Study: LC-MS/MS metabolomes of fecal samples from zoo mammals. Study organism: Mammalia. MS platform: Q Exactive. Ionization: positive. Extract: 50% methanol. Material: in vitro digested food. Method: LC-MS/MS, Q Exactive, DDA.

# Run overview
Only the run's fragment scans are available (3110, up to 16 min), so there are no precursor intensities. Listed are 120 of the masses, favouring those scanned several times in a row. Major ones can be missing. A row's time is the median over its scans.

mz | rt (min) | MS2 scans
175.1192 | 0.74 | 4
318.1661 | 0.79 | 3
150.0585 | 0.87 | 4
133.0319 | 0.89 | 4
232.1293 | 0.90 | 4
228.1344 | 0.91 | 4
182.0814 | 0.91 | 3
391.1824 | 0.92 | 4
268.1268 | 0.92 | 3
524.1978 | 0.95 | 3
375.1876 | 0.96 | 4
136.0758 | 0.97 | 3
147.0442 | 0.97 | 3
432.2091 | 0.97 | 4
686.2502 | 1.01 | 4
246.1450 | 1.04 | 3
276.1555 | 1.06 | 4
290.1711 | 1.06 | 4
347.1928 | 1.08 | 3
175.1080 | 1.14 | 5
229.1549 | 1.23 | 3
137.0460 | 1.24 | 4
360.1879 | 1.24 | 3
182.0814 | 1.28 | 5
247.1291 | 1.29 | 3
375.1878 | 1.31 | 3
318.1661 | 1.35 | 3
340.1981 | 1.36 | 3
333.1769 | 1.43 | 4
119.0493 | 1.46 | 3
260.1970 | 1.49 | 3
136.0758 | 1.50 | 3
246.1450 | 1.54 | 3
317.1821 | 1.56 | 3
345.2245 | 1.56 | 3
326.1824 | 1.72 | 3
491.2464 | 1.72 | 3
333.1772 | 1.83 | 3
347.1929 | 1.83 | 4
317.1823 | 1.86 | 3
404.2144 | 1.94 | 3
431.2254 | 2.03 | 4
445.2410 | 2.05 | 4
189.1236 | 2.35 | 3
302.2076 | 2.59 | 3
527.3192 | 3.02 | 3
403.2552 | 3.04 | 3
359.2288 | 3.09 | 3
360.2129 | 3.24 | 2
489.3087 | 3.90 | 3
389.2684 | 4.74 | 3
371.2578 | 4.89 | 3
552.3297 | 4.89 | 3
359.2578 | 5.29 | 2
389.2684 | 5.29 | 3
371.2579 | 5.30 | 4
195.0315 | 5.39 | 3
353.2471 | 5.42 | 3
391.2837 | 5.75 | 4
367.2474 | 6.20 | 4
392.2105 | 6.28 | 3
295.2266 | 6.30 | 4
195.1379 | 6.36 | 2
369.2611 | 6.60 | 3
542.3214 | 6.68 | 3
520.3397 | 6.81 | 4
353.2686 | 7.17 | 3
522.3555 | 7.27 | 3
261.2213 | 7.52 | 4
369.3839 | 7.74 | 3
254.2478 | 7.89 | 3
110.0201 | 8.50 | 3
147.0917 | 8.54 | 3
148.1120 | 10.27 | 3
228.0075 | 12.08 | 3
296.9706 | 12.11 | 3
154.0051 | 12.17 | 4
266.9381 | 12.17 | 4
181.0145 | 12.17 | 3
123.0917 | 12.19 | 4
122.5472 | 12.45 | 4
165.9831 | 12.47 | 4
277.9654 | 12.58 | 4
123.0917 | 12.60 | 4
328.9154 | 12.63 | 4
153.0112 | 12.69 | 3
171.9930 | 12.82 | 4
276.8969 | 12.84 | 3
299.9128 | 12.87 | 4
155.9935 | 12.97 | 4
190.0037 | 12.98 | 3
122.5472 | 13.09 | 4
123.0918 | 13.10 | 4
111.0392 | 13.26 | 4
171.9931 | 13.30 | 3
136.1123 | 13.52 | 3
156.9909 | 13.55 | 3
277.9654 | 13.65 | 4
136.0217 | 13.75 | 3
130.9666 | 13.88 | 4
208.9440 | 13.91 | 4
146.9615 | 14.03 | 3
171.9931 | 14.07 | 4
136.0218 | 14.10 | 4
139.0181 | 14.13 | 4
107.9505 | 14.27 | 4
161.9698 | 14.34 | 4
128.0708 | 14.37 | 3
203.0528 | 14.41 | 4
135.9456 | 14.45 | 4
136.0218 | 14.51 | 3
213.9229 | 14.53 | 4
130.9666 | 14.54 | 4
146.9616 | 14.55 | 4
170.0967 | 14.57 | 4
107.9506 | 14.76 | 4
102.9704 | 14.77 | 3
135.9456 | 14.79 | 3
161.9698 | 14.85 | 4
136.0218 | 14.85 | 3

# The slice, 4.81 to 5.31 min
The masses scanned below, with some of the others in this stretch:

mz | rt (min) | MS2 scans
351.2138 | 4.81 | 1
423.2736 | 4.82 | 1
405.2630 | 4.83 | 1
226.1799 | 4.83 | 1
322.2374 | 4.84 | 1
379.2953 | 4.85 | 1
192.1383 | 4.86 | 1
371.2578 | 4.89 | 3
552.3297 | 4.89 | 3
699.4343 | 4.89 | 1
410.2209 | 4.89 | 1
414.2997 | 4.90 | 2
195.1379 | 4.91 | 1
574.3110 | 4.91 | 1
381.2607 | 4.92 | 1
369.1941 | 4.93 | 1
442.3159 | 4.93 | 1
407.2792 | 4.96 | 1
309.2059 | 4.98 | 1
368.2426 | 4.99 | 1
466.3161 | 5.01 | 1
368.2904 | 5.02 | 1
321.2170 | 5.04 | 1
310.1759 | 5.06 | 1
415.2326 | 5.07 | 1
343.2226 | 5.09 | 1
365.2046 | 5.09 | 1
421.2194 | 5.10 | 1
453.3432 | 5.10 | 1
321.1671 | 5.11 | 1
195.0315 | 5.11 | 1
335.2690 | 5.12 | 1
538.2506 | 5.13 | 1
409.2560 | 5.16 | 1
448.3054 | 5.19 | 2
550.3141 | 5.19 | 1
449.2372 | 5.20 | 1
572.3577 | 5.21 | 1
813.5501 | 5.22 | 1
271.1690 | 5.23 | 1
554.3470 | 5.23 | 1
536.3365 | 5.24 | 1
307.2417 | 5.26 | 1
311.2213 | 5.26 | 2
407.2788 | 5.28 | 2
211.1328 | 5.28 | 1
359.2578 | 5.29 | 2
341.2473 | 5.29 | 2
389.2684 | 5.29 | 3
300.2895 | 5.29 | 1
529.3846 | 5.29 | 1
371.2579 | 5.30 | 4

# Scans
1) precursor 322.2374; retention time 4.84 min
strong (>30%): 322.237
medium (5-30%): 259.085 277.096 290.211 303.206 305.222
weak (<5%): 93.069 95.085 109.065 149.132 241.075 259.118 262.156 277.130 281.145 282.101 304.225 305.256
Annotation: Ion formula probably C19H32NO3+.

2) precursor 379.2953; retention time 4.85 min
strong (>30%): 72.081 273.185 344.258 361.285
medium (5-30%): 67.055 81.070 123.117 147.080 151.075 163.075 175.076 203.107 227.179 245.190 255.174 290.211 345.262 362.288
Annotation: C22H39N2O3+; most likely C22H38N2O3 as [M+H]+. No structure assigned. Estimated probability 0.89.
Peak assignments:
- 67.055: C5H7+
- 72.081: C4H10N+
- 81.070: C6H9+
- 123.117: C9H15+
- 147.080: C10H11O+
- 151.075: C9H11O2+
- 163.075: C10H11O2+
- 175.076: C11H11O2+
- 203.107: C13H15O2+
- 245.190: C17H25O+
- 290.211: C18H28NO2+ (C4H11NO lost)
- 344.258: C22H34NO2+ (H2O + NH3 lost)
- 361.285: C22H37N2O2+ (H2O lost)

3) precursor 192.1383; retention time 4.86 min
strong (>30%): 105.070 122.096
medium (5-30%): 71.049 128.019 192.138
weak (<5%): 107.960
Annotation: C12H18NO+; most likely C12H17NO as [M+H]+. No structure assigned. Estimated probability 0.96.
Peak assignments:
- 71.049: C4H7O+
- 105.070: C8H9+ (C4H9NO lost)
- 122.096: C8H12N+ (C4H6O lost)
- 192.138: C12H18NO+ (precursor)

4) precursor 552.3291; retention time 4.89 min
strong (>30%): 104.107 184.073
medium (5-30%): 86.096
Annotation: A weak lead: LPC 18:2;O2, C26H50NO9P, [M+H]+. Estimated probability 0.91.
Peak assignments:
- 86.096: C5H12N+
- 104.107: C5H14NO+
- 184.073: C5H15NO4P+

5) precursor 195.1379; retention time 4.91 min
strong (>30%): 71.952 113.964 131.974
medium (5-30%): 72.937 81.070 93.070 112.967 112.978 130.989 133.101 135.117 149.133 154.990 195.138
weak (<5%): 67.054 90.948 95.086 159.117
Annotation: Ion formula probably C12H19O2+. Some main peaks are unassigned, so the spectrum may be mixed.

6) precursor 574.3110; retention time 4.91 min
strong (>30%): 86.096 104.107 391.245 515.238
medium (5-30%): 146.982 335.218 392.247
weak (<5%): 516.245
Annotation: Elutes with scan 4, and together they fit one molecule, C26H50NO9P, as [M+H]+ there and [M+Na]+ here. A weak lead: LPC 18:2;O2, C26H50NO9P, [M+Na]+. Estimated probability 0.79.
Peak assignments:
- 86.096: C5H12N+
- 104.107: C5H14NO+
- 146.982: C2H5NaO4P+
- 335.218: C18H32NaO4+
- 391.245: C21H36NaO5+
- 515.238: C23H41NaO9P+ (C3H9N lost)

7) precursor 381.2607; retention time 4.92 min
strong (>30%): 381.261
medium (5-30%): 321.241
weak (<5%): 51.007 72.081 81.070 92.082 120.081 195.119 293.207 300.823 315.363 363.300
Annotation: Losses from the precursor: C2H4O2 to 321.241. Fragments with one fitting formula: 120.081 C8H10N+, 81.070 C6H9+, 72.081 C4H10N+. No formula scored well. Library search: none.

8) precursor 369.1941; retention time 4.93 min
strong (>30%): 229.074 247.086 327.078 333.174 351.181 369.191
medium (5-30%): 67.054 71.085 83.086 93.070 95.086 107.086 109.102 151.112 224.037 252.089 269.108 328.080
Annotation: Ion formula probably C20H25N4O3+.

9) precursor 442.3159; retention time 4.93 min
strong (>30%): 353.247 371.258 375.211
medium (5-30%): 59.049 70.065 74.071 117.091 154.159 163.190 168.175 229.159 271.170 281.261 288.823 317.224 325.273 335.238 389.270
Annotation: Composition C24H44NO6+; not identified further. Estimated probability 0.92. Class: Steroids and steroid derivatives.
Peak assignments:
- 59.049: C3H7O+
- 117.091: C6H13O2+
- 154.159: C10H20N+
- 168.175: C11H22N+
- 229.159: C16H21O+
- 325.273: C20H37O3+
- 353.247: C24H33O2+
- 371.258: C24H35O3+
- 389.270: C24H37O4+ (2 H2O + NH3 lost)

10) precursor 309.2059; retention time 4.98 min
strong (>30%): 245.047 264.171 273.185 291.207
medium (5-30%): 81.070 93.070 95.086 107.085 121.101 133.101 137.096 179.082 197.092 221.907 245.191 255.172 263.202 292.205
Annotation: Ion formula probably C18H29O4+.

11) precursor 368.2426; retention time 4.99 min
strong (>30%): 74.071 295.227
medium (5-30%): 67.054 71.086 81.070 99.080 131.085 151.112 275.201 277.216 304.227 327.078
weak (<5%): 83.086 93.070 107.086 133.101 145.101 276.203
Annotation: Ion formula probably C20H34NO5+. Estimated probability 0.83.
Peak assignments:
- 67.054: C5H7+
- 71.086: C5H11+
- 81.070: C6H9+
- 83.086: C6H11+
- 93.070: C7H9+
- 99.080: C6H11O+
- 107.086: C8H11+
- 131.085: C10H11+
- 145.101: C11H13+
- 151.112: C10H15O+
- 275.201: C18H27O2+ (C2H7NO3 lost)
- 277.216: C18H29O2+ (C2H5NO3 lost)
- 295.227: C18H31O3+ (C2H3NO2 lost)
- 304.227: C19H30NO2+ (CH2O2 + H2O lost)
Structure candidates for C20H30O5 [M+NH4]+, most likely first:
- C=C1CCC2C(C)(CO)C(O)CCC2(C)C1CC(O)C1=CCOC1=O: 7%
- CC12CCC3C(C)(CO)C(O)CCC3(C)C1CC(C1=CCOC1=O)O2: 4%
- not listed: 89%

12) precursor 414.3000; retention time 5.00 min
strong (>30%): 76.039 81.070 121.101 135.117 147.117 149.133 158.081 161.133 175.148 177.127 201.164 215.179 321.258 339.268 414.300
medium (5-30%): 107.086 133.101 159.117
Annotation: Composition C26H40NO3+; not identified further. Estimated probability 1.00.
Peak assignments:
- 76.039: C2H6NO2+
- 81.070: C6H9+
- 107.086: C8H11+
- 121.101: C9H13+
- 133.101: C10H13+
- 135.117: C10H15+
- 147.117: C11H15+
- 149.133: C11H17+
- 158.081: C7H12NO3+
- 159.117: C12H15+
- 161.133: C12H17+
- 175.148: C13H19+
- 177.127: C12H17O+
- 201.164: C15H21+
- 215.179: C16H23+
- 321.258: C24H33+ (C2H7NO3 lost)
- 339.268: C24H35O+ (C2H5NO2 lost)
- 414.300: C26H40NO3+ (precursor)

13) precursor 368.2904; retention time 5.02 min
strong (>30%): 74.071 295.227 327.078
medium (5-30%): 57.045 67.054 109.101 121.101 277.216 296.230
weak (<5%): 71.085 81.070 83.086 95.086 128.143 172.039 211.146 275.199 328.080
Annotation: Ion formula probably C20H38N3O3+. Estimated probability 0.70.
Peak assignments:
- 57.045: C2H5N2+
- 67.054: C5H7+
- 109.101: C8H13+
- 121.101: C9H13+
- 128.143: C8H18N+
- 277.216: C18H29O2+ (C2H9N3O lost)
- 295.227: C18H31O3+ (C2H7N3 lost)
Structure candidates for C20H37N3O3 [M+H]+, most likely first:
- C=C(CCCO)C1CCC(C)(O)C2CCC(O)(CCNC(=N)NC)C2C1: 23%
- not listed: 77%

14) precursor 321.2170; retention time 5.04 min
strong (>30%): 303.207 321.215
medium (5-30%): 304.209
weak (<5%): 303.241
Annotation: Ion formula probably C18H29N2O3+. Estimated probability 0.87.
Peak assignments:
- 303.207: C18H27N2O2+ (H2O lost)
- 321.215: C18H29N2O3+ (precursor)

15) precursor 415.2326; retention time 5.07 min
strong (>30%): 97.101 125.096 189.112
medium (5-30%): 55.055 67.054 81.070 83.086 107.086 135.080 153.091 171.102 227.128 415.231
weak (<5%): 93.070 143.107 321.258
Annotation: Composition C21H35O8+; not identified further. Estimated probability 0.94.
Peak assignments:
- 55.055: C4H7+
- 67.054: C5H7+
- 81.070: C6H9+
- 83.086: C6H11+
- 93.070: C7H9+
- 97.101: C7H13+
- 107.086: C8H11+
- 125.096: C8H13O+
- 135.080: C9H11O+
- 143.107: C8H15O2+
- 153.091: C9H13O2+
- 171.102: C9H15O3+
- 189.112: C9H17O4+
- 227.128: C12H19O4+
- 415.231: C21H35O8+ (precursor)

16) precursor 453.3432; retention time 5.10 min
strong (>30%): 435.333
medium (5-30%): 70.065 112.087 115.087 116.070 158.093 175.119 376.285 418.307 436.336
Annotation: C24H45N4O4+; most likely C24H44N4O4 as [M+H]+. No structure assigned. Estimated probability 0.97. Class: Carboxylic acids and derivatives.
Peak assignments:
- 70.065: C4H8N+
- 112.087: C5H10N3+
- 115.087: C5H11N2O+
- 116.070: C5H10NO2+
- 158.093: C6H12N3O2+
- 175.119: C6H15N4O2+
- 376.285: C23H38NO3+ (CH7N3O lost)
- 418.307: C24H40N3O3+ (H2O + NH3 lost)
- 435.333: C24H43N4O3+ (H2O lost)

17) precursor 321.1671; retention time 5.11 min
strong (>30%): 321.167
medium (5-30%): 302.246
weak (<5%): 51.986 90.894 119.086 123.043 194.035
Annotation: Composition C16H26NaO5+; not identified further. Another ion of the same compound would help confirm this.

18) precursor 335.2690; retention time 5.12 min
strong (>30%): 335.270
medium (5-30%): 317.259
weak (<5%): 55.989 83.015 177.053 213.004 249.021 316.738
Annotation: Ion formula probably C20H35N2O2+. Estimated probability 0.85.
Peak assignments:
- 317.259: C20H33N2O+ (H2O lost)
- 335.270: C20H35N2O2+ (precursor)

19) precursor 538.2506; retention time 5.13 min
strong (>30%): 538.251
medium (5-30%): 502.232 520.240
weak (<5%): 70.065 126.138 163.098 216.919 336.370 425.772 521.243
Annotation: Losses from the precursor: H2O to 520.240. Ranked ion formulas (unconfirmed): C27H37N3NaO7+ 0.10. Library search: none.

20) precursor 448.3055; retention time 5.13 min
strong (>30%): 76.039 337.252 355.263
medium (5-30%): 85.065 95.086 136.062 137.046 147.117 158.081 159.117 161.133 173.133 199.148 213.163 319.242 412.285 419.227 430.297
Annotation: C26H42NO5+; most likely C26H41NO5 as [M+H]+. No structure assigned. Estimated probability 0.96. Class: Steroids and steroid derivatives.
Peak assignments:
- 76.039: C2H6NO2+
- 85.065: C5H9O+
- 95.086: C7H11+
- 147.117: C11H15+
- 158.081: C7H12NO3+
- 159.117: C12H15+
- 161.133: C12H17+
- 173.133: C13H17+
- 199.148: C15H19+
- 213.163: C16H21+
- 319.242: C24H31+
- 337.252: C24H33O+
- 355.263: C24H35O2+ (C2H7NO3 lost)
- 412.285: C26H38NO3+ (2 H2O lost)
- 430.297: C26H40NO4+ (H2O lost)
Structure candidates for C26H41NO5 [M+H]+, most likely first:
- 7-oxo-glycolithocholate, CC(CCC(=O)NCC(=O)O)C1CCC2C3C(=O)CC4CC(O)CCC4(C)C3CCC12C: 18%
- CC(CCC(=O)NCC(=O)O)C1CCC2C3CC(=O)C4CC(O)CCC4(C)C3CCC12C (in silico): 3%
- not listed: 79%

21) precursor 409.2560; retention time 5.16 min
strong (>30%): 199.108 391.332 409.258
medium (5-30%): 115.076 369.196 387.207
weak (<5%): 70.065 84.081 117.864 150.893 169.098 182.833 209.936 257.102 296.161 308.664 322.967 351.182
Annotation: Ion formula probably C21H38NaO6+. Another ion of the same compound would help confirm this.

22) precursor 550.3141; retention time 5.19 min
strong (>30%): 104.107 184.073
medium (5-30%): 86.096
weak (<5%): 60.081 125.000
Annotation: Composition C26H49NO9P+; not identified further. Estimated probability 0.93. Class: Glycerophospholipids.
Peak assignments:
- 86.096: C5H12N+
- 104.107: C5H14NO+
- 184.073: C5H15NO4P+

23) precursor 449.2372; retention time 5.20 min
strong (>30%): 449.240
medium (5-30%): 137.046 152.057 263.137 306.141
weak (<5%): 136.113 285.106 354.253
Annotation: Ion formula probably C20H34N4NaO6+. This scan alone may not settle the call. Estimated probability 0.79.
Peak assignments:
- 136.113: C9H14N+
- 137.046: C5H5N4O+
- 152.057: C7H8N2O2+•
- 263.137: C12H20N2NaO3+
- 285.106: C10H18N2NaO6+
- 449.240: C20H34N4NaO6+ (precursor)

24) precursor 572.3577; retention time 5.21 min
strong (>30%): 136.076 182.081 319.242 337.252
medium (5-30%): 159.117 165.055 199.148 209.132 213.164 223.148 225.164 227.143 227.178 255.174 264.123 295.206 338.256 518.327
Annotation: Tyr-CA, C33H49NO7, [M+H]+, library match (level 2). SMILES CC(CCC(=O)NC(Cc1ccc(O)cc1)C(=O)O)C1CCC2C3C(O)CC4CC(O)CCC4(C)C3CC(O)C12C.
Peak assignments:
- 136.076: C8H10NO+ tyrosine immonium
- 159.117: C12H15+
- 165.055: C9H9O3+ from *C(Cc1ccc(O)cc1)C(=O)O
- 182.081: C9H12NO3+ from *NC(Cc1ccc(O)cc1)C(=O)O
- 199.148: C15H19+
- 209.132: C16H17+
- 213.164: C16H21+
- 223.148: C17H19+
- 225.164: C17H21+
- 227.143: C16H19O+
- 255.174: C18H23O+
- 264.123: C14H18NO4+ from *C(C)CCC(=O)NC(Cc1ccc(O)cc1)C(=O)O
- 295.206: C21H27O+
- 319.242: C24H31+
- 337.252: C24H33O+
- 518.327: C33H44NO4+ (3 H2O lost)

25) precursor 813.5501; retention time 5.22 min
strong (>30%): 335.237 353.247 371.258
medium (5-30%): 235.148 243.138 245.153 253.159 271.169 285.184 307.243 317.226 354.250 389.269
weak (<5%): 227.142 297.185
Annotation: Composition C48H77O10+; not identified further. Estimated probability 1.00. Class: Steroids and steroid derivatives.
Peak assignments:
- 227.142: C16H19O+
- 235.148: C18H19+
- 243.138: C16H19O2+
- 245.153: C16H21O2+
- 253.159: C18H21O+
- 271.169: C18H23O2+
- 285.184: C19H25O2+
- 297.185: C20H25O2+
- 307.243: C23H31+
- 317.226: C24H29+
- 335.237: C24H31O+
- 353.247: C24H33O2+
- 371.258: C24H35O3+
- 389.269: C24H37O4+

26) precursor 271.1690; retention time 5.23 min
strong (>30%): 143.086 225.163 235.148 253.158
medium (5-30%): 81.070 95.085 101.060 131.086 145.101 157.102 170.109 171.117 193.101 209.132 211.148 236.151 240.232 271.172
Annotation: Composition C18H23O2+; not identified further. Estimated probability 0.99.
Peak assignments:
- 81.070: C6H9+
- 95.085: C7H11+
- 101.060: C5H9O2+
- 131.086: C10H11+
- 143.086: C11H11+
- 145.101: C11H13+
- 157.102: C12H13+
- 170.109: C13H14+•
- 171.117: C13H15+
- 193.101: C15H13+
- 209.132: C16H17+ (C2H6O2 lost)
- 211.148: C16H19+ (C2H4O2 lost)
- 225.163: C17H21+ (CH2O2 lost)
- 235.148: C18H19+ (2 H2O lost)
- 253.158: C18H21O+ (H2O lost)
- 271.172: C18H23O2+ (precursor)

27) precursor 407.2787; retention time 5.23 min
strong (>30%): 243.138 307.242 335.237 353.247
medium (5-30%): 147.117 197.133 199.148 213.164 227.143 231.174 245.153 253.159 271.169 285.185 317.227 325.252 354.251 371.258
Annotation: Level 2: 3-alpha-7-beta-12-keto | C24H38O5 | [M+H]+ | CC(CCC(=O)O)C1CCC2C3C(O)CC4CC(O)CCC4(C)C3CC(=O)C12C. (Lipids and lipid-like molecules / Steroids and steroid derivatives).
Peak assignments:
- 147.117: C11H15+
- 197.133: C15H17+
- 199.148: C15H19+
- 213.164: C16H21+
- 231.174: C16H23O+
- 245.153: C16H21O2+
- 307.242: C23H31+
- 317.227: C24H29+
- 325.252: C23H33O+
- 335.237: C24H31O+
- 353.247: C24H33O2+ (3 H2O lost)
- 371.258: C24H35O3+ (2 H2O lost)

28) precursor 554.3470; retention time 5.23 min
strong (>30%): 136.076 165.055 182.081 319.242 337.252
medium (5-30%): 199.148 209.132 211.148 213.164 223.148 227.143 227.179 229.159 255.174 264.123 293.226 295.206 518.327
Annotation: Elutes with scan 24, and together they fit one molecule, C33H49NO7, as [M+H]+ there and [M+H-H2O]+ here. Neutral formula C33H49NO7 ([M+H-H2O]+); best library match Tyr-CA, SMILES CC(CCC(=O)NC(Cc1ccc(O)cc1)C(=O)O)C1CCC2C3C(O)CC4CC(O)CCC4(C)C3CC(O)C12C.
Peak assignments:
- 136.076: C8H10NO+ tyrosine immonium
- 165.055: C9H9O3+ from *C(Cc1ccc(O)cc1)C(=O)O
- 182.081: C9H12NO3+ from *NC(Cc1ccc(O)cc1)C(=O)O
- 199.148: C15H19+
- 209.132: C16H17+
- 211.148: C16H19+
- 213.164: C16H21+
- 223.148: C17H19+
- 227.143: C16H19O+
- 227.179: C17H23+
- 229.159: C16H21O+
- 255.174: C18H23O+
- 264.123: C14H18NO4+ from *C(C)CCC(=O)NC(Cc1ccc(O)cc1)C(=O)O
- 293.226: C22H29+
- 295.206: C21H27O+
- 319.242: C24H31+
- 337.252: C24H33O+
- 518.327: C33H44NO4+ (2 H2O lost)

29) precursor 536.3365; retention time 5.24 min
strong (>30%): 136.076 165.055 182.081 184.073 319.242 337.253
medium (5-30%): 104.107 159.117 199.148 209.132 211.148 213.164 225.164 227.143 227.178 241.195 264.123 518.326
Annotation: Elutes with scan 24, and the two masses fit one molecule, C33H49NO7, as [M+H]+ there and [M+H-2H2O]+ here. That would make the ion C33H46NO5+.
Peak assignments:
- 104.107: C5H14NO+
- 136.076: C8H10NO+
- 159.117: C12H15+
- 165.055: C9H9O3+
- 182.081: C9H12NO3+
- 199.148: C15H19+
- 209.132: C16H17+
- 211.148: C16H19+
- 213.164: C16H21+
- 225.164: C17H21+
- 227.143: C16H19O+
- 241.195: C18H25+
- 264.123: C14H18NO4+
- 319.242: C24H31+
- 337.253: C24H33O+
- 518.326: C33H44NO4+ (H2O lost)

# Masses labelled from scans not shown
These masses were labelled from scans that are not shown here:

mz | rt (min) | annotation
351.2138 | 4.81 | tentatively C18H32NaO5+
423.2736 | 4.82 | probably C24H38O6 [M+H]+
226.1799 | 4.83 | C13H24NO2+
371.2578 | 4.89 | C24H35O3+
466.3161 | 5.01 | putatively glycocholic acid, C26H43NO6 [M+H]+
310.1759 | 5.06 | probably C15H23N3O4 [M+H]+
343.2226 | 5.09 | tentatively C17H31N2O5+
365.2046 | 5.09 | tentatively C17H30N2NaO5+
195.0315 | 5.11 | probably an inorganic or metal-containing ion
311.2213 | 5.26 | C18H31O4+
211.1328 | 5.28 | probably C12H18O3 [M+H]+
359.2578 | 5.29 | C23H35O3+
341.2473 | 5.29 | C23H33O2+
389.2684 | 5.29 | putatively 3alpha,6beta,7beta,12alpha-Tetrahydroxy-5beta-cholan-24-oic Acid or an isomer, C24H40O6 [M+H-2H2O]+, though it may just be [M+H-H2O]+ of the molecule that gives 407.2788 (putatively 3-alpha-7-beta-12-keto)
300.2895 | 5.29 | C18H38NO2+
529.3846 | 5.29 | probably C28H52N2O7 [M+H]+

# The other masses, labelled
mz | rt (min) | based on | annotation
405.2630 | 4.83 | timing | probably [M+H-H2O]+ of the molecule that gives 423.2736 (C24H38O6)
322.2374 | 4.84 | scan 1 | tentatively C19H32NO3+
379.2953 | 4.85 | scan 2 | probably C22H38N2O3 [M+H]+
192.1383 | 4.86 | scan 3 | probably C12H17NO [M+H]+
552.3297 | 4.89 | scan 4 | tentatively LPC 18:2;O2, C26H50NO9P [M+H]+
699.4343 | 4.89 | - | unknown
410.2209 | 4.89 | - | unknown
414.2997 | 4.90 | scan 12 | C26H40NO3+
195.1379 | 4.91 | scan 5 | tentatively C12H19O2+ (the spectrum may be mixed)
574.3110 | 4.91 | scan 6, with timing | probably [M+Na]+ of the molecule that gives 552.3297 (tentatively LPC 18:2;O2)
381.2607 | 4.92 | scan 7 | unknown
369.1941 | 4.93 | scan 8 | tentatively C20H25N4O3+
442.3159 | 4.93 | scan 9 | C24H44NO6+
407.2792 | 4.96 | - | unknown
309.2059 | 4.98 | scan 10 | tentatively C18H29O4+
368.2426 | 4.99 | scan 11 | tentatively C20H34NO5+
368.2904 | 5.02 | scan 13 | tentatively C20H38N3O3+
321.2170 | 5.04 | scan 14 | tentatively C18H29N2O3+
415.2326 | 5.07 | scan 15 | C21H35O8+
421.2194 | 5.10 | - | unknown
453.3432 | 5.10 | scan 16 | probably C24H44N4O4 [M+H]+
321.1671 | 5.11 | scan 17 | probably C16H26NaO5+
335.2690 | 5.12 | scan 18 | tentatively C20H35N2O2+
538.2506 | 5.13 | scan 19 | unknown
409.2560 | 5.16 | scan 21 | tentatively C21H38NaO6+
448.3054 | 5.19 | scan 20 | probably C26H41NO5 [M+H]+
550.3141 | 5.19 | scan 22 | C26H49NO9P+
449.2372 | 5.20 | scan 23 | tentatively C20H34N4NaO6+
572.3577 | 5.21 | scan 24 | putatively Tyr-CA, C33H49NO7 [M+H]+
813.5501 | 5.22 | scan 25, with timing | probably [2M+H]+ of the molecule that gives 407.2788 (putatively 3-alpha-7-beta-12-keto)
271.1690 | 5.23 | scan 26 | C18H23O2+
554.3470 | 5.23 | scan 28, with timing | probably [M+H-H2O]+ of the molecule that gives 572.3577 (putatively Tyr-CA)
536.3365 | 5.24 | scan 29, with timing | probably [M+H-2H2O]+ of the molecule that gives 572.3577 (putatively Tyr-CA)
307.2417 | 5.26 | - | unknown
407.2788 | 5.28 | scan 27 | putatively 3-alpha-7-beta-12-keto, C24H38O5 [M+H]+
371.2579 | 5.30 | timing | probably [M+H-2H2O]+ of the molecule that gives 407.2788 (putatively 3-alpha-7-beta-12-keto)

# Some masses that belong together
- At 4.82 min, 2 masses probably come from one molecule, C24H38O6: 423.2736 [M+H]+ and 405.2630 [M+H-H2O]+.
- At 4.89 min, 2 masses probably come from one molecule, tentatively LPC 18:2;O2 (C26H50NO9P): 552.3297 [M+H]+ and 574.3110 [M+Na]+.
- At 5.21 min, 3 masses probably come from one molecule, putatively Tyr-CA (C33H49NO7): 572.3577 [M+H]+, 554.3470 [M+H-H2O]+ and 536.3365 [M+H-2H2O]+.
- At 5.28 min, 3 masses probably come from one molecule, putatively 3-alpha-7-beta-12-keto (C24H38O5): 407.2788 [M+H]+, 371.2579 [M+H-2H2O]+ and 813.5501 [2M+H]+.